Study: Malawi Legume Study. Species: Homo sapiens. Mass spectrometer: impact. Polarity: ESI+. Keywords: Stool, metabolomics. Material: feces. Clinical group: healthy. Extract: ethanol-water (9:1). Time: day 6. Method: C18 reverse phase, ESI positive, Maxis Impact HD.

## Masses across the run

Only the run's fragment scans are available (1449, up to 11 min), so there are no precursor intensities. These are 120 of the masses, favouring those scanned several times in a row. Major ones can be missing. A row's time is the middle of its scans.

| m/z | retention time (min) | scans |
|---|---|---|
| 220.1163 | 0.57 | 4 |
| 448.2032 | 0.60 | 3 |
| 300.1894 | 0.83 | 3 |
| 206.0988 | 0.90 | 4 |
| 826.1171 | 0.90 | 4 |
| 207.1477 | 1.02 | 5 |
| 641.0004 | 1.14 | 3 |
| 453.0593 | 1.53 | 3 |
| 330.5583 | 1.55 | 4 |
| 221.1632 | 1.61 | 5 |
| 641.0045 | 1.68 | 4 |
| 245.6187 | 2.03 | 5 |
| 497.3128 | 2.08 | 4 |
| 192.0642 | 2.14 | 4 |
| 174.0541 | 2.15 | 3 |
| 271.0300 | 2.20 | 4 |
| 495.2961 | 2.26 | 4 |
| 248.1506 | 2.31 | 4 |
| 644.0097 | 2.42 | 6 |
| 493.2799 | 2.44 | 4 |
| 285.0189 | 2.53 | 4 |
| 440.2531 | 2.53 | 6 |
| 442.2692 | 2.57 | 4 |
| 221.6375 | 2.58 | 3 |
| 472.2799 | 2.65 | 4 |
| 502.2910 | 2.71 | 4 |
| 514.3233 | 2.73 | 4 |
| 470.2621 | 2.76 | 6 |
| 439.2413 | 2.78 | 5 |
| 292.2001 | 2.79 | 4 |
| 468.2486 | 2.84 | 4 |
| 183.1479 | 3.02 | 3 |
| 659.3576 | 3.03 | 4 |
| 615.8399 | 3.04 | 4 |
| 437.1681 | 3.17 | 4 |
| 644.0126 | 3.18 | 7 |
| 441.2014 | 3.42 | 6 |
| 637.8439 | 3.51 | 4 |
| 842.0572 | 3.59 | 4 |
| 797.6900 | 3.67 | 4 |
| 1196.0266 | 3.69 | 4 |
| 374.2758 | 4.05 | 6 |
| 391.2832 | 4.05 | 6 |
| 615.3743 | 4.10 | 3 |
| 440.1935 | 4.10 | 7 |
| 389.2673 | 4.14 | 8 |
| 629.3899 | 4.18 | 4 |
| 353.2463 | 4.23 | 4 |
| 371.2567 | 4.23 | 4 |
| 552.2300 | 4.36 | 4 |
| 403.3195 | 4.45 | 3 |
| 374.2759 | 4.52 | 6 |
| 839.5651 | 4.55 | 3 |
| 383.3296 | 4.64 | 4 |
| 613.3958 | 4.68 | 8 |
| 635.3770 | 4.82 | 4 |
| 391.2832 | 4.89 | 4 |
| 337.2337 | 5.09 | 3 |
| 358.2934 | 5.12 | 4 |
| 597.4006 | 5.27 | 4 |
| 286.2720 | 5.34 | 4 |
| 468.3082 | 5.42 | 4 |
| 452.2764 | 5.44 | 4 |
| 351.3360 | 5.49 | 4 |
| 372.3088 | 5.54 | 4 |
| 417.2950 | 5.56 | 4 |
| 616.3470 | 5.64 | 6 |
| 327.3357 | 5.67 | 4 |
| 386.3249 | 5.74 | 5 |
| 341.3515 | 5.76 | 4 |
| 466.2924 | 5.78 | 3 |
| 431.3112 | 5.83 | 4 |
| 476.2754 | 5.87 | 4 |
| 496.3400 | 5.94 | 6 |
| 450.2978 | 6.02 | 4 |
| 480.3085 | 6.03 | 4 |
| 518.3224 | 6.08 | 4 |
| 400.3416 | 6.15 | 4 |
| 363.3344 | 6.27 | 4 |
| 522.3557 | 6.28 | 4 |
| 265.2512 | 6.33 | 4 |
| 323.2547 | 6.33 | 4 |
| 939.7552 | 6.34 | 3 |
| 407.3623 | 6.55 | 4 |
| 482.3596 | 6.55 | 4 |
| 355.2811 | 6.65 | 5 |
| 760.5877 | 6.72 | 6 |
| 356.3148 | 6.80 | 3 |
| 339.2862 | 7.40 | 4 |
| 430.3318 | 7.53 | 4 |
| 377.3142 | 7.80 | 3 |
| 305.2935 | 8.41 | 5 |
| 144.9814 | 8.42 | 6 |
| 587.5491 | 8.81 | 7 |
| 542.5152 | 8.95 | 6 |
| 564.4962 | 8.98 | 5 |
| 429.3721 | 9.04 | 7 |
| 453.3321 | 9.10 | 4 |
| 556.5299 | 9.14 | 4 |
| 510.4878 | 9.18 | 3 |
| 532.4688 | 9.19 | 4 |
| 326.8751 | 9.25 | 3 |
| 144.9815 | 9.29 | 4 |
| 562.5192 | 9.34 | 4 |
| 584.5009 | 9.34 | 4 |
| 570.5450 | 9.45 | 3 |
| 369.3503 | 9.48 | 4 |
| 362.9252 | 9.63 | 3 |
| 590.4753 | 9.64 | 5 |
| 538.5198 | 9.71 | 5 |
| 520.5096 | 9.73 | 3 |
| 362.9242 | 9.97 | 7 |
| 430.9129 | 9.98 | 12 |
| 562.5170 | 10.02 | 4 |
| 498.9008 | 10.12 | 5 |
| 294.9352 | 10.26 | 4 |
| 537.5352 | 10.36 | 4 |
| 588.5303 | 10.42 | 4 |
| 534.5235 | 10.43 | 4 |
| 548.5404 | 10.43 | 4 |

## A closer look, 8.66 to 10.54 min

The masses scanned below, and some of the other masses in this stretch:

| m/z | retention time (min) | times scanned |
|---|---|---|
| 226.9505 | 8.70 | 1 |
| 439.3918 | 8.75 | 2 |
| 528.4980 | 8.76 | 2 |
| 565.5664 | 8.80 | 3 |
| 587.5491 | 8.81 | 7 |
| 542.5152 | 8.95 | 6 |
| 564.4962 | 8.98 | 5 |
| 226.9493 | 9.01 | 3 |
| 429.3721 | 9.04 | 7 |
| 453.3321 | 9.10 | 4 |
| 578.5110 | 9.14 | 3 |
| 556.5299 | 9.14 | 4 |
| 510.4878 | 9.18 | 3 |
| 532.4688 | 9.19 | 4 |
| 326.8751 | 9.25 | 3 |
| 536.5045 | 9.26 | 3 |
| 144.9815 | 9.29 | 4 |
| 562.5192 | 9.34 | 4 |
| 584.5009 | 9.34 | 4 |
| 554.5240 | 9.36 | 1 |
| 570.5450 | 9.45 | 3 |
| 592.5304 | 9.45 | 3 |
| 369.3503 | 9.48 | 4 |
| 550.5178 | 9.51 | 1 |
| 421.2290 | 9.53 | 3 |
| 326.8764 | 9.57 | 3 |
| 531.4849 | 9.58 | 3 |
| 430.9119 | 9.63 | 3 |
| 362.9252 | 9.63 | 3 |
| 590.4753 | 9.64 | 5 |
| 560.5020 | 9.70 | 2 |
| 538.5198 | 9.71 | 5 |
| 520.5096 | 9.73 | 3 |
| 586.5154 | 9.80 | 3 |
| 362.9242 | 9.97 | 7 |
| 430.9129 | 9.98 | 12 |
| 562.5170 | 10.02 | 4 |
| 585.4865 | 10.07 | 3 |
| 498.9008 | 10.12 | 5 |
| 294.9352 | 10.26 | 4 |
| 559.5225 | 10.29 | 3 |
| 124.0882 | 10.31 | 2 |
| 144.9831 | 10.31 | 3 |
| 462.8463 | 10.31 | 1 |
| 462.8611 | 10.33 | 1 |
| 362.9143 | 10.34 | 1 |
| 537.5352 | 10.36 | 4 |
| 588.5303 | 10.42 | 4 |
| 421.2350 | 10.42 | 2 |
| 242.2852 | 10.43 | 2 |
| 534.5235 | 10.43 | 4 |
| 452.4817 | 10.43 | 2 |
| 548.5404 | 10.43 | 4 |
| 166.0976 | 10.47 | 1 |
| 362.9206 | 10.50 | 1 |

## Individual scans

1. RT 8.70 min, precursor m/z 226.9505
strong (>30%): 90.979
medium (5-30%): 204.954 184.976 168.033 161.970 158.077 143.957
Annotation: Reads as salt cluster ion. This scan alone may not settle the call. Confidence 0.95.

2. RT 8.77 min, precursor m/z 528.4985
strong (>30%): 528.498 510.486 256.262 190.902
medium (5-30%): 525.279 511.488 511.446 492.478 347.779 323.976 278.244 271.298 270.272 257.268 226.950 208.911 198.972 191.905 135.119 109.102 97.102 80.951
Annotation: Ion C32H66NO4+, likely [M+H]+ of C32H65NO4; structure open.

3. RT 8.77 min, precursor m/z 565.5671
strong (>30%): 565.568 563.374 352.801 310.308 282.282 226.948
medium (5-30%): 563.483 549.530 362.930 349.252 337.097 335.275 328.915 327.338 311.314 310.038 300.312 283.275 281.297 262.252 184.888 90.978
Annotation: Ion formula probably C36H73N2O2+. This scan alone may not settle the call.

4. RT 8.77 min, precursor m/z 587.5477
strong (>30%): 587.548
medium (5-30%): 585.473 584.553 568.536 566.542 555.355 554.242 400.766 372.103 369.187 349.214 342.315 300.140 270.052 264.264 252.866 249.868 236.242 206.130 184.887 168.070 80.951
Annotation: Ion formula probably C36H72N2NaO2+. Another ion of the same compound would help confirm this.

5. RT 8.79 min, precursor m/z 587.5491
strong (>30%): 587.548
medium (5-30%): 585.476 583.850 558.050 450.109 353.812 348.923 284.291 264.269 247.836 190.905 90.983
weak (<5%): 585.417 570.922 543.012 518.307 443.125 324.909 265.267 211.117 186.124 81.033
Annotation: Ion formula probably C36H72N2NaO2+. Another ion of the same compound would help confirm this.

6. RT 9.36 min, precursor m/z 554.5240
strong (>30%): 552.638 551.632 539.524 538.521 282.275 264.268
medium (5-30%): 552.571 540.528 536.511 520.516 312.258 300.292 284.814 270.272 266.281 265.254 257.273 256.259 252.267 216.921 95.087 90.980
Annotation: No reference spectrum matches. Formula: undetermined. Neutral losses: H2O to 536.511.

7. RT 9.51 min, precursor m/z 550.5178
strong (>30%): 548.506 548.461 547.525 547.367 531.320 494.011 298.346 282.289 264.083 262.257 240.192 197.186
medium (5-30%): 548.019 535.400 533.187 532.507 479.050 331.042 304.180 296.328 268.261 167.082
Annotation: Ion formula probably C35H68NO3+. This scan alone may not settle the call.

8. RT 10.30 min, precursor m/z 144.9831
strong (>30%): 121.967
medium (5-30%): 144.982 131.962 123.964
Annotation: Ion formula probably C5H2N2NaS+. This scan alone may not settle the call. Some main peaks are unassigned, so the spectrum may be mixed.

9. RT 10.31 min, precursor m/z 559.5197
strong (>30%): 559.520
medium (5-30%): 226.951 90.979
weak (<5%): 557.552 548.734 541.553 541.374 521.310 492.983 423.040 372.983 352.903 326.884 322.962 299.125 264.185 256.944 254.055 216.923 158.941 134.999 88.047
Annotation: Ion formula probably C34H68N2NaO2+. Another ion of the same compound would help confirm this.

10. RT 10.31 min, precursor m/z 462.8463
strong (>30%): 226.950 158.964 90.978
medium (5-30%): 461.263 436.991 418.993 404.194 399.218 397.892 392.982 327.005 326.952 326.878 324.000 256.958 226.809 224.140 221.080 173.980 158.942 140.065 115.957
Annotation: Reads as inorganic or metal-containing ion. This scan alone may not settle the call. Confidence 0.70.

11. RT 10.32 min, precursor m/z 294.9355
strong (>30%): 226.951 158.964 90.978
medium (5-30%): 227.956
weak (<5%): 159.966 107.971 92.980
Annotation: Reads as salt cluster ion. Confidence 0.80.

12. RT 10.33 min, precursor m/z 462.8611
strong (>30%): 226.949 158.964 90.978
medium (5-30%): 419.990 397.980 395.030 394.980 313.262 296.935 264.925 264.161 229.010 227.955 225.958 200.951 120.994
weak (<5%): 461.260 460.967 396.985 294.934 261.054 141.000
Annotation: Reads as inorganic or metal-containing ion. Confidence 0.80.

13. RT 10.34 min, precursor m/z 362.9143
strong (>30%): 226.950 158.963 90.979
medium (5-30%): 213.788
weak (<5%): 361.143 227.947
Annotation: Reads as inorganic or metal-containing ion. Confidence 0.80.

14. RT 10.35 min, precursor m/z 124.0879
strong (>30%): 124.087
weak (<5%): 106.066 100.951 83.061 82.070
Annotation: Ion formula probably C6H10N3+. This scan alone may not settle the call.

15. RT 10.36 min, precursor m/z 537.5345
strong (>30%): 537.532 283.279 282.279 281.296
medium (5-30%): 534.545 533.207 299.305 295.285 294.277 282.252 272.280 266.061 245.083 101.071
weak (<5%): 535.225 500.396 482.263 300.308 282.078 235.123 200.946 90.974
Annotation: Tentatively N-[2-(hexadecanoylamino)ethyl]hexadecanamide, CCCCCCCCCCCCCCCC(=O)NCCNC(=O)CCCCCCCCCCCCCCC or a related isomer (C34H68N2O2, [M+H]+). Confidence 0.61. Class: Fatty Acyls.
Fragment ions: m/z 537.532 precursor; m/z 299.305 C18H39N2O+; m/z 294.277 C19H36NO+; m/z 282.279 C18H36NO+; m/z 281.296 C18H37N2+; m/z 101.071 C4H9N2O+

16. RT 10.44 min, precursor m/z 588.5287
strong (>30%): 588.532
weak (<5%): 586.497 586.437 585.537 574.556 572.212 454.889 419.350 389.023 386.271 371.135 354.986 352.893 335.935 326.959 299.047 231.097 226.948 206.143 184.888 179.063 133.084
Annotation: Ion formula probably C38H70NO3+. This scan alone may not settle the call.

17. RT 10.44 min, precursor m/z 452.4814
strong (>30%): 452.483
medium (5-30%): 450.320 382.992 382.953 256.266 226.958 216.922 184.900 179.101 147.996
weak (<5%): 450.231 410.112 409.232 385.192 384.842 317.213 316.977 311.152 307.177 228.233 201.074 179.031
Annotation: Ion formula probably C30H62NO+. This scan alone may not settle the call.

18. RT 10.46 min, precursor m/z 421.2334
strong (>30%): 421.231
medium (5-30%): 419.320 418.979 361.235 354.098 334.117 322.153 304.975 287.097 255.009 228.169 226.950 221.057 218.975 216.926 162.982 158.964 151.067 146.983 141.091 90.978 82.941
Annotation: Ion formula probably C18H39NaO7P+.

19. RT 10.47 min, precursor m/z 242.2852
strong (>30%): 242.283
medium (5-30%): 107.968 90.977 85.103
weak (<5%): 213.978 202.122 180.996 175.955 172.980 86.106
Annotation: The ion is C16H36N+. This scan alone may not settle the call.

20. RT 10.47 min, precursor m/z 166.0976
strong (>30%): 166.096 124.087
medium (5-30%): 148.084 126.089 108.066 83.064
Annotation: Ion C8H12N3O+, likely [M+H]+ of C8H11N3O; structure open. This scan alone may not settle the call. Confidence 0.74.
Fragment ions: m/z 166.096 precursor; m/z 124.087 C6H10N3+ (C2H2O lost)

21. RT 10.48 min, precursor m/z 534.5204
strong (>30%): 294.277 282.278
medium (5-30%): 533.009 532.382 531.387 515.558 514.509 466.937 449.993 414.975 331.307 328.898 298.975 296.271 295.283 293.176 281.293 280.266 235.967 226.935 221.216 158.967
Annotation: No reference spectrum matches. Candidate ion formulas, none certain: C35H68NO2+, score 0.27.

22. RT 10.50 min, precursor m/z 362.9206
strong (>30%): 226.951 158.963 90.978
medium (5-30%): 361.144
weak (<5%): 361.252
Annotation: Reads as inorganic or metal-containing ion. Confidence 0.80.

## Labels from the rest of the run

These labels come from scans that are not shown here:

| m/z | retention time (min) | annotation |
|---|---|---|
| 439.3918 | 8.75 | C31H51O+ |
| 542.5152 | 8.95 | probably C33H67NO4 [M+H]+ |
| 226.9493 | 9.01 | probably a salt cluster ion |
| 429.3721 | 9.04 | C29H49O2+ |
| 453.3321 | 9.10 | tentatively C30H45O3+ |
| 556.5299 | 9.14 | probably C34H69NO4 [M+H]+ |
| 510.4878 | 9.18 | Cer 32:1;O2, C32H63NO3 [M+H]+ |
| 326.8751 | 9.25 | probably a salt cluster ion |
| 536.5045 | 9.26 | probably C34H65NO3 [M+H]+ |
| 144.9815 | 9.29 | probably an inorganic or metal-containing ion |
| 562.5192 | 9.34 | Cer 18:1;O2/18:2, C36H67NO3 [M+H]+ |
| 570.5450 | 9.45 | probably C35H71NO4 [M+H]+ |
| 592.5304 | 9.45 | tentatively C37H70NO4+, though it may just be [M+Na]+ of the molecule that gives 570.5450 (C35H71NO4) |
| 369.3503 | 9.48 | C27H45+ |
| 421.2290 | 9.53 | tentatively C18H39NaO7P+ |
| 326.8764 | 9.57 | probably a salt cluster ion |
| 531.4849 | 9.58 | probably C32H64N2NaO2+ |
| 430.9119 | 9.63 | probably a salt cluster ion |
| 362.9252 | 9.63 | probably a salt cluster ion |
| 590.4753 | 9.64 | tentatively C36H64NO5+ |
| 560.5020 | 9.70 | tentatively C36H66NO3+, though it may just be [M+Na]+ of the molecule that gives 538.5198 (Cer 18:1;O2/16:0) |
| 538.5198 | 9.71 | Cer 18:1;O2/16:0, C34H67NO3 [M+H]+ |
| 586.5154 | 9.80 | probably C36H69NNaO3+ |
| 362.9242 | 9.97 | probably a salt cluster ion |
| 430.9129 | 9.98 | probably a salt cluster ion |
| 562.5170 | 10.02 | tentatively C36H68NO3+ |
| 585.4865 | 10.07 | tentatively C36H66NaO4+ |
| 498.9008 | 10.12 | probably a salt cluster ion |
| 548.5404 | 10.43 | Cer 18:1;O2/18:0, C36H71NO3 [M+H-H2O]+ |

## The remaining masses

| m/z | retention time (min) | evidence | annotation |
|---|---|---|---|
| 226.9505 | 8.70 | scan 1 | probably a salt cluster ion |
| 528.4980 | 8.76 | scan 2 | probably C32H65NO4 [M+H]+ |
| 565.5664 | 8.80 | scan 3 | tentatively C36H73N2O2+ |
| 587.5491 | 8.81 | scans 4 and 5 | tentatively C36H72N2NaO2+ |
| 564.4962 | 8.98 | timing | probably [M+Na]+ of the molecule that gives 542.5152 (C33H67NO4) |
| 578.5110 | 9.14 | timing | probably [M+Na]+ of the molecule that gives 556.5299 (C34H69NO4) |
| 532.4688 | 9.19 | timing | probably [M+Na]+ of the molecule that gives 510.4878 (Cer 32:1;O2) |
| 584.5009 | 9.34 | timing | probably [M+Na]+ of the molecule that gives 562.5192 (Cer 18:1;O2/18:2) |
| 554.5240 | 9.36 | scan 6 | unknown |
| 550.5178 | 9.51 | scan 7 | tentatively C35H68NO3+ |
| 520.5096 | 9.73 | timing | probably [M+H-H2O]+ of the molecule that gives 538.5198 (Cer 18:1;O2/16:0) |
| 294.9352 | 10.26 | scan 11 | probably a salt cluster ion |
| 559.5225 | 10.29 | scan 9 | tentatively C34H68N2NaO2+ |
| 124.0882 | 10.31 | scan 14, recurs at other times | tentatively C6H10N3+ (perhaps background, or a peak's tail) |
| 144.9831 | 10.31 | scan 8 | tentatively C5H2N2NaS+ (the spectrum may be mixed) |
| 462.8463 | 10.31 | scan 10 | probably an inorganic or metal-containing ion |
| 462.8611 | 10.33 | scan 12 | probably an inorganic or metal-containing ion |
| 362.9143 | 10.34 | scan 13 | probably an inorganic or metal-containing ion |
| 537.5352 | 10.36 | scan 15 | tentatively N-[2-(hexadecanoylamino)ethyl]hexadecanamide or an isomer, C34H68N2O2 [M+H]+, usually a lab contaminant |
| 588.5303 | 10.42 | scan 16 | tentatively C38H70NO3+ |
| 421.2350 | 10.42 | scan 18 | tentatively C18H39NaO7P+ |
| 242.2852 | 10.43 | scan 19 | probably C16H36N+ |
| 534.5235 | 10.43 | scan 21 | unknown |
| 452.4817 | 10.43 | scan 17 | tentatively C30H62NO+ |
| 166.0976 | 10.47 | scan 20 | probably C8H11N3O [M+H]+ |
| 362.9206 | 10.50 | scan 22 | probably an inorganic or metal-containing ion |

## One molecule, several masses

- At 8.95 min, 2 masses probably come from one molecule, C33H67NO4: 542.5152 [M+H]+ and 564.4962 [M+Na]+.
- At 9.14 min, 2 masses probably come from one molecule, C34H69NO4: 556.5299 [M+H]+ and 578.5110 [M+Na]+.
- At 9.18 min, 2 masses probably come from one molecule, Cer 32:1;O2 (C32H63NO3): 510.4878 [M+H]+ and 532.4688 [M+Na]+.
- At 9.34 min, 2 masses probably come from one molecule, Cer 18:1;O2/18:2 (C36H67NO3): 562.5192 [M+H]+ and 584.5009 [M+Na]+.
- At 9.71 min, 2 masses probably come from one molecule, Cer 18:1;O2/16:0 (C34H67NO3): 538.5198 [M+H]+ and 520.5096 [M+H-H2O]+.